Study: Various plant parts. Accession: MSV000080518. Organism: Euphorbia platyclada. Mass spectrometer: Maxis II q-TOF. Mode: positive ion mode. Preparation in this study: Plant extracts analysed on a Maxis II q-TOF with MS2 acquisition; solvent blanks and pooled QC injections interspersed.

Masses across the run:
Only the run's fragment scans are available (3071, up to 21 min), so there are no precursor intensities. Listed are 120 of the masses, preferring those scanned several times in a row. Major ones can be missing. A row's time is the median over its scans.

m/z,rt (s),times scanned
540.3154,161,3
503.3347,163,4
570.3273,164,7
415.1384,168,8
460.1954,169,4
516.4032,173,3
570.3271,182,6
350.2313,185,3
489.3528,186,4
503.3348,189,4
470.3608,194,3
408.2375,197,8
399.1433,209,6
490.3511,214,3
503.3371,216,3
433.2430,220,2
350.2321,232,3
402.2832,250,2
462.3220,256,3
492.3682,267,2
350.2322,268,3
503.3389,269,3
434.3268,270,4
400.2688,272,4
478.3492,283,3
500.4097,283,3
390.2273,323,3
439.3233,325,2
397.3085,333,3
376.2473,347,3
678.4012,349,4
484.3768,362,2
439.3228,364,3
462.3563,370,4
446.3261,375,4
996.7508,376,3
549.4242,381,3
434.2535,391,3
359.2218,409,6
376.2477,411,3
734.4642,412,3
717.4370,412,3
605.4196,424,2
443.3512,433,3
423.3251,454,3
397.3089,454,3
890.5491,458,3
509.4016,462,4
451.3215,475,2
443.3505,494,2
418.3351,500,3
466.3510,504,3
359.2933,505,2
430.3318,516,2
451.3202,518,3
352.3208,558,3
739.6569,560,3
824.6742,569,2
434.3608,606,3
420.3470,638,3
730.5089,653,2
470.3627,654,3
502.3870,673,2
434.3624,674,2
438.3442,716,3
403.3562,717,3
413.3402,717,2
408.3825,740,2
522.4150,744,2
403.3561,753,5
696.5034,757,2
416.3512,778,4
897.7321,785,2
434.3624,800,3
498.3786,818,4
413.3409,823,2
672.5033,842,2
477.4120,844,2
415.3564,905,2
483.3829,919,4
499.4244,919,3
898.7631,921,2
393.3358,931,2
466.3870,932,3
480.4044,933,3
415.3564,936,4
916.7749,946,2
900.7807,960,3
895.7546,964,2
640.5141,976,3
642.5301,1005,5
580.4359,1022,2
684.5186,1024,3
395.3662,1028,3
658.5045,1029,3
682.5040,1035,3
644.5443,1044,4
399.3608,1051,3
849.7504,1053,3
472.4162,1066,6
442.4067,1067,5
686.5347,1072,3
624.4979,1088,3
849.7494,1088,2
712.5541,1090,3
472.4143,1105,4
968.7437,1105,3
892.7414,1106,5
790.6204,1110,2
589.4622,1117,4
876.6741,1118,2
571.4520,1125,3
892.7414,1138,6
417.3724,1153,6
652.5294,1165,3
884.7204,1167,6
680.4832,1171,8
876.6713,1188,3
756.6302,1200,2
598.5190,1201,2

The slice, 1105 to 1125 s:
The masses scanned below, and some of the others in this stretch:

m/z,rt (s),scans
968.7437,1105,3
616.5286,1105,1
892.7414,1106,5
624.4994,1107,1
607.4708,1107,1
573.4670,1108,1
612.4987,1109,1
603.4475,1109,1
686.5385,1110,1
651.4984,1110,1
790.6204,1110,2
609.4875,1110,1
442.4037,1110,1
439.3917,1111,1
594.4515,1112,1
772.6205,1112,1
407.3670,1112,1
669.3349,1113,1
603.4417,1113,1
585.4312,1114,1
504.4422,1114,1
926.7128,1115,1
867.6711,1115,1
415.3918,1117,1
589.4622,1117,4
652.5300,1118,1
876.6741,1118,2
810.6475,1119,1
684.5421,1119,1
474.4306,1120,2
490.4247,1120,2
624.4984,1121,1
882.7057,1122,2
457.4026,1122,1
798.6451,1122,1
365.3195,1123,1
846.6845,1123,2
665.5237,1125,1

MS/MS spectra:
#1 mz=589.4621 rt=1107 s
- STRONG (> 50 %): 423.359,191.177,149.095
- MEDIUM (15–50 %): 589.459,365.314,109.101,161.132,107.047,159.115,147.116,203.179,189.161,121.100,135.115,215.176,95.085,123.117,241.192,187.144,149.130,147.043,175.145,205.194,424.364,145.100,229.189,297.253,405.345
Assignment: Best ion formula, uncertain: C40H61O3+. A better scan would help confirm this. Confidence 0.82.
Assigned peaks: m/z 95.085 C7H11+; m/z 107.047 C7H7O+; m/z 109.101 C8H13+; m/z 123.117 C9H15+; m/z 135.115 C10H15+; m/z 145.100 C11H13+; m/z 147.043 C9H7O2+; m/z 147.116 C11H15+; m/z 149.095 C10H13O+; m/z 159.115 C12H15+; m/z 241.192 C18H25+; m/z 423.359 C30H47O+; m/z 589.459 C40H61O3+ precursor

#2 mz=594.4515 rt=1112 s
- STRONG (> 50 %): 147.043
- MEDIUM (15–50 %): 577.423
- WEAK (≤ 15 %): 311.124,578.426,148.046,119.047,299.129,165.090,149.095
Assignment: C38H60NO4+; most likely C38H56O4 as [M+NH4]+. No structure assigned. Confidence 0.96. Likely class: Prenol lipids.
Chance of each structure for C38H56O4 [M+NH4]+: Cc1c(C)c2c(c(C)c1OC(=O)C=Cc1ccc(O)cc1)CCC(C)(CCCC(C)CCCC(C)CCCC(C)C)O2 (in silico), p=0.16; something else, p=0.84
Assigned peaks: m/z 147.043 C9H7O2+; m/z 311.124 C19H19O4+; m/z 577.423 C38H57O4+

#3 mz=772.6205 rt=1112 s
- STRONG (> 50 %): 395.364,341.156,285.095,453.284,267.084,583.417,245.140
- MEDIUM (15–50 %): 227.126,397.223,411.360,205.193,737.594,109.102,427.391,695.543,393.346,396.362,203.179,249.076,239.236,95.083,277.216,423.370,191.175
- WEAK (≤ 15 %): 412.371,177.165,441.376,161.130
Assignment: Low-mass fragments fit 109.102 C8H13+.

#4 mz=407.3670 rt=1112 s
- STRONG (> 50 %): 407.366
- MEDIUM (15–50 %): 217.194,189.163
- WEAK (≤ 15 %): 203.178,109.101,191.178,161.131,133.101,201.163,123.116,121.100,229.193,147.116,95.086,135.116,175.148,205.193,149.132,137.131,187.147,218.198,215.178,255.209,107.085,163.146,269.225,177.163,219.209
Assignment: The ion is C30H47+. Confidence 0.96.
Chance of each structure for C30H50O2 [M+H-2H2O]+: Betulin, C=C(C)C1CCC2(CO)CCC3(C)C(CCC4C5(C)CCC(O)C(C)(C)C5CCC43C)C12, p=0.13; something else, p=0.87
Assigned peaks: m/z 95.086 C7H11+; m/z 107.085 C8H11+; m/z 109.101 C8H13+; m/z 123.116 C9H15+; m/z 135.116 C10H15+; m/z 147.116 C11H15+; m/z 163.146 C12H19+; m/z 175.148 C13H19+; m/z 187.147 C14H19+; m/z 201.163 C15H21+; m/z 215.178 C16H23+; m/z 219.209 C16H27+; m/z 229.193 C17H25+; m/z 255.209 C19H27+; m/z 269.225 C20H29+; m/z 407.366 C30H47+ precursor

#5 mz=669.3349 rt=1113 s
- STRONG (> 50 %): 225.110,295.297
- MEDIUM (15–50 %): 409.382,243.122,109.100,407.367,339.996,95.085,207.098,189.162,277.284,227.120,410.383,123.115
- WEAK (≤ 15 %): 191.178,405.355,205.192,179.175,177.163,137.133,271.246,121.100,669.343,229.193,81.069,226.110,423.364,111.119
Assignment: Candidate ion formulas, none certain: C32H55NaO11P+, score 0.29.

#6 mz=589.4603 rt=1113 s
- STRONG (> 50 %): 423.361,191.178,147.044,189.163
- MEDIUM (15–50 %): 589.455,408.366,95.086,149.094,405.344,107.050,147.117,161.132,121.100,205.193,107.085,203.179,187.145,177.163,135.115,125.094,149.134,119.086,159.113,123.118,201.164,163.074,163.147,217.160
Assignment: Low-mass fragments fit 123.118 C9H15+, 95.086 C7H11+.

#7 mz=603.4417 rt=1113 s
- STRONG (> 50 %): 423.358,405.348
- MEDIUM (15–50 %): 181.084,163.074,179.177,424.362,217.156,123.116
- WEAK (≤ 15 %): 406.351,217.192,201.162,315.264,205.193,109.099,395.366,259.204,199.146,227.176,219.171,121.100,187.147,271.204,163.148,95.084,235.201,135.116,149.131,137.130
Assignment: Best ion formula, uncertain: C40H59O4+. Another ion of the same compound would help confirm this. Confidence 0.64.
Assigned peaks: m/z 95.084 C7H11+; m/z 109.099 C8H13+; m/z 123.116 C9H15+; m/z 135.116 C10H15+; m/z 163.074 C10H11O2+; m/z 163.148 C12H19+; m/z 179.177 C13H23+; m/z 181.084 C10H13O3+; m/z 187.147 C14H19+; m/z 199.146 C15H19+; m/z 201.162 C15H21+; m/z 217.156 C15H21O+; m/z 219.171 C15H23O+; m/z 227.176 C17H23+; m/z 259.204 C18H27O+; m/z 271.204 C19H27O+; m/z 315.264 C22H35O+; m/z 395.366 C29H47+; m/z 405.348 C30H45+; m/z 423.358 C30H47O+

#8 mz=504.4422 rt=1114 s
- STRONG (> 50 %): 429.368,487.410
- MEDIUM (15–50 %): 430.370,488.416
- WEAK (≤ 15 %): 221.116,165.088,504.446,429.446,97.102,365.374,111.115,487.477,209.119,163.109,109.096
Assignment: Candidate ion formulas, none certain: C32H58NO3+, score 0.74. If C32H58NO3+: assigned ions: 487.410 C32H55O3+, 429.368 C29H49O2+, 221.116 C13H17O3+.

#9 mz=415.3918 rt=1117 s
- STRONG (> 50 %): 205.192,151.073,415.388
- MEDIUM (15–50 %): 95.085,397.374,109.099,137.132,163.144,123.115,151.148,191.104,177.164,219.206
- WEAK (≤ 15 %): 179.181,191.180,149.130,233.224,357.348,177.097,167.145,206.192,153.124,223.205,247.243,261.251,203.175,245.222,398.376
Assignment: Best ion formula, uncertain: C29H51O+. Confidence 0.54.
Chance of each structure for C29H50O [M+H]+: COC1CCC2(C)C3CCC4(C)C(C(C)CC=C(C)C)CCC4C3CCC2C1(C)C, p=0.13; CC(C)C1CCC2(C)CCC3(C)C(CCC4C5(C)CCC(O)C(C)C5CCC43C)C12, p=0.07; something else, p=0.80
Assigned peaks: m/z 95.085 C7H11+; m/z 123.115 C9H15+; m/z 151.148 C11H19+; m/z 179.181 C13H23+; m/z 223.205 C15H27O+; m/z 233.224 C17H29+; m/z 247.243 C18H31+; m/z 357.348 C26H45+; m/z 415.388 C29H51O+ precursor

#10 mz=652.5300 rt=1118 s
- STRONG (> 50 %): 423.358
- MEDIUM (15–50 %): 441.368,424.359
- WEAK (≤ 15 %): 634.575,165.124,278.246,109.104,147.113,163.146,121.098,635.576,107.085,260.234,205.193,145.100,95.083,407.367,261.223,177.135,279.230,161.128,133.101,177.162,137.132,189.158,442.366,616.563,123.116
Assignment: C42H70NO4+; most likely C42H66O4 as [M+NH4]+. No structure assigned. Confidence 0.82.
Assigned peaks: m/z 107.085 C8H11+; m/z 145.100 C11H13+; m/z 163.146 C12H19+; m/z 261.223 C18H29O+; m/z 278.246 C18H32NO+; m/z 407.367 C30H47+; m/z 423.358 C30H47O+; m/z 441.368 C30H49O2+

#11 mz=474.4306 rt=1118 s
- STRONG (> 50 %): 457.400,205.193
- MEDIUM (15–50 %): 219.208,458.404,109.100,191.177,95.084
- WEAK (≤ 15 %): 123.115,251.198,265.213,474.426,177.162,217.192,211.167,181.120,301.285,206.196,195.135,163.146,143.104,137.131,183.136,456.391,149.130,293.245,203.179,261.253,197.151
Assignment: The ion is C31H56NO2+. Confidence 0.99.
Assigned peaks: m/z 95.084 C7H11+; m/z 109.100 C8H13+; m/z 123.115 C9H15+; m/z 163.146 C12H19+; m/z 181.120 C11H17O2+; m/z 183.136 C11H19O2+; m/z 195.135 C12H19O2+; m/z 197.151 C12H21O2+; m/z 211.167 C13H23O2+; m/z 219.208 C16H27+; m/z 251.198 C16H27O2+; m/z 265.213 C17H29O2+; m/z 293.245 C19H33O2+; m/z 301.285 C22H37+; m/z 457.400 C31H53O2+; m/z 474.426 C31H56NO2+ precursor

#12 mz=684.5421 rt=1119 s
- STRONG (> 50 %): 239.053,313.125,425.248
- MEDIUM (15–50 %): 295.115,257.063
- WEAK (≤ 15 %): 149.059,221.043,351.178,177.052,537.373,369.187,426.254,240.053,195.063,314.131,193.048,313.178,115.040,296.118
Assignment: Best ion formula, uncertain: C39H74NO8+. Confidence 0.65.
Assigned peaks: m/z 149.059 C9H9O2+; m/z 177.052 C10H9O3+; m/z 221.043 C11H9O5+; m/z 239.053 C11H11O6+; m/z 257.063 C11H13O7+; m/z 295.115 C15H19O6+; m/z 351.178 C19H27O6+

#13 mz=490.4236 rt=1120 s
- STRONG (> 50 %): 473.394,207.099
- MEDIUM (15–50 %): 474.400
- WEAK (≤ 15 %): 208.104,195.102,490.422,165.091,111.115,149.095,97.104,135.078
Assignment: Likely alpha-TOCHOPHERYL ACETATE, CC(=O)Oc1c(C)c(C)c2c(c1C)CCC(C)(CCCC(C)CCCC(C)CCCC(C)C)O2 or a close isomer (C31H52O3, [M+NH4]+). Confidence 0.77. Likely class: Prenol lipids.
Assigned peaks: m/z 165.091 C10H13O2+; m/z 195.102 C11H15O3+; m/z 207.099 C12H15O3+; m/z 473.394 C31H53O3+; m/z 490.422 C31H56NO3+ precursor

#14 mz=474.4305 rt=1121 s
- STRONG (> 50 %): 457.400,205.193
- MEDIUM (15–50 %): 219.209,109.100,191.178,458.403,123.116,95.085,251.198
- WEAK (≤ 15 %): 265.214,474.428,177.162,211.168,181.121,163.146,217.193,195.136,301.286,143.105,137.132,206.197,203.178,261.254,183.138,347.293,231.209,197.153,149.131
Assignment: The ion is C31H56NO2+. Confidence 0.99.
Assigned peaks: m/z 95.085 C7H11+; m/z 109.100 C8H13+; m/z 123.116 C9H15+; m/z 143.105 C8H15O2+; m/z 163.146 C12H19+; m/z 181.121 C11H17O2+; m/z 183.138 C11H19O2+; m/z 195.136 C12H19O2+; m/z 197.153 C12H21O2+; m/z 211.168 C13H23O2+; m/z 219.209 C16H27+; m/z 231.209 C17H27+; m/z 251.198 C16H27O2+; m/z 261.254 C19H33+; m/z 265.214 C17H29O2+; m/z 301.286 C22H37+; m/z 347.293 C23H39O2+; m/z 457.400 C31H53O2+; m/z 474.428 C31H56NO2+ precursor

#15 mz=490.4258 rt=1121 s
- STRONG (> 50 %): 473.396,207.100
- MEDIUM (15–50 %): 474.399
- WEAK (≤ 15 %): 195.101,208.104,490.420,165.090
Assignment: The ion is C31H56NO3+. Confidence 1.00. Likely class: Prenol lipids.
Assigned peaks: m/z 195.101 C11H15O3+; m/z 207.100 C12H15O3+; m/z 473.396 C31H53O3+; m/z 490.420 C31H56NO3+ precursor

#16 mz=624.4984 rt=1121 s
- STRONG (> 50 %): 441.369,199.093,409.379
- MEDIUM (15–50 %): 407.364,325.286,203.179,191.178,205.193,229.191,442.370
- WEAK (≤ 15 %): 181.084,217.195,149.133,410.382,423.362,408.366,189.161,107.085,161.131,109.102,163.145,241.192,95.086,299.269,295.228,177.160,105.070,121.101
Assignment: C40H66NO4+; most likely C40H62O4 as [M+NH4]+. No structure assigned. Confidence 0.97.
Assigned peaks: m/z 95.086 C7H11+; m/z 105.070 C8H9+; m/z 107.085 C8H11+; m/z 109.102 C8H13+; m/z 181.084 C10H13O3+; m/z 241.192 C18H25+; m/z 295.228 C18H31O3+; m/z 325.286 C24H37+; m/z 407.364 C30H47+; m/z 409.379 C30H49+; m/z 423.362 C30H47O+; m/z 441.369 C30H49O2+

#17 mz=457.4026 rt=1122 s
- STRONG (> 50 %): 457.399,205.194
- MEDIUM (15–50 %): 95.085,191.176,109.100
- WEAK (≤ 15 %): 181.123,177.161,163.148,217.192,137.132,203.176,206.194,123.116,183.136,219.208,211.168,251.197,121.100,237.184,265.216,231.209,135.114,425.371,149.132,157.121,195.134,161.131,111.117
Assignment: Best ion formula, uncertain: C31H53O2+. May be an in-source fragment. Confidence 0.87.
Assigned peaks: m/z 95.085 C7H11+; m/z 109.100 C8H13+; m/z 111.117 C8H15+; m/z 123.116 C9H15+; m/z 157.121 C9H17O2+; m/z 163.148 C12H19+; m/z 181.123 C11H17O2+; m/z 183.136 C11H19O2+; m/z 211.168 C13H23O2+; m/z 219.208 C16H27+; m/z 231.209 C17H27+; m/z 237.184 C15H25O2+; m/z 251.197 C16H27O2+; m/z 265.216 C17H29O2+; m/z 457.399 C31H53O2+ precursor

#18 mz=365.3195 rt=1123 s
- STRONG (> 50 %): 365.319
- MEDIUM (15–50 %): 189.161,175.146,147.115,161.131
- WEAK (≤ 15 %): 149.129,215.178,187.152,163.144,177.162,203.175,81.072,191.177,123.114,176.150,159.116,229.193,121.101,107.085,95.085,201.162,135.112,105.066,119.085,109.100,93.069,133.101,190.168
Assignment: Best ion formula, uncertain: C27H41+. Another ion of the same compound would help confirm this. Confidence 0.81.
Assigned peaks: m/z 93.069 C7H9+; m/z 95.085 C7H11+; m/z 107.085 C8H11+; m/z 109.100 C8H13+; m/z 119.085 C9H11+; m/z 147.115 C11H15+; m/z 159.116 C12H15+; m/z 175.146 C13H19+; m/z 201.162 C15H21+; m/z 215.178 C16H23+; m/z 229.193 C17H25+; m/z 365.319 C27H41+ precursor

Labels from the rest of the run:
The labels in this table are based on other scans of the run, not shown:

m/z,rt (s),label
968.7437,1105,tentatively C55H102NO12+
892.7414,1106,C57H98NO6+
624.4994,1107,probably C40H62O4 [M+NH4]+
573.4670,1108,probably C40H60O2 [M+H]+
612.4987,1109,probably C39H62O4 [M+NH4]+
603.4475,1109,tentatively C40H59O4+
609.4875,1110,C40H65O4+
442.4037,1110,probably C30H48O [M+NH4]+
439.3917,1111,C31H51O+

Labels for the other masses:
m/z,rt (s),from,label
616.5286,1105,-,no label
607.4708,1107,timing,probably [M+H]+ of the molecule that gives 624.4994 (C40H62O4)
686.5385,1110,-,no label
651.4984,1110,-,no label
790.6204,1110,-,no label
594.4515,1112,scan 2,probably C38H56O4 [M+NH4]+
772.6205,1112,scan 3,no label
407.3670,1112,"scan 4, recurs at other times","C30H47+ (perhaps background, or a peak's tail)"
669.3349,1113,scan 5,no label
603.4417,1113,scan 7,tentatively C40H59O4+
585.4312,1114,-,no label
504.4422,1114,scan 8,no label
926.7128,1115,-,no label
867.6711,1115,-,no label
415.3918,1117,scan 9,tentatively C29H51O+
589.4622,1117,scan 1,tentatively C40H61O3+
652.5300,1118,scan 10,probably C42H66O4 [M+NH4]+
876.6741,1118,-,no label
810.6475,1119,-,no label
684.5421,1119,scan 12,tentatively C39H74NO8+
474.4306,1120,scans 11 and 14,C31H56NO2+
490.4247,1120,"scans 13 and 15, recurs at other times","likely alpha-TOCHOPHERYL ACETATE or an isomer, C31H52O3 [M+NH4]+ (perhaps background, or a peak's tail)"
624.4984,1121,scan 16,probably C40H62O4 [M+NH4]+
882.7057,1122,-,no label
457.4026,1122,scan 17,tentatively C31H53O2+
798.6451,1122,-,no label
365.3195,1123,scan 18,tentatively C27H41+
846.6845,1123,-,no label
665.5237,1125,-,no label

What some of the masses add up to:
- At 1107 s, 2 masses probably come from one molecule, C40H62O4: 624.4994 [M+NH4]+ and 607.4708 [M+H]+.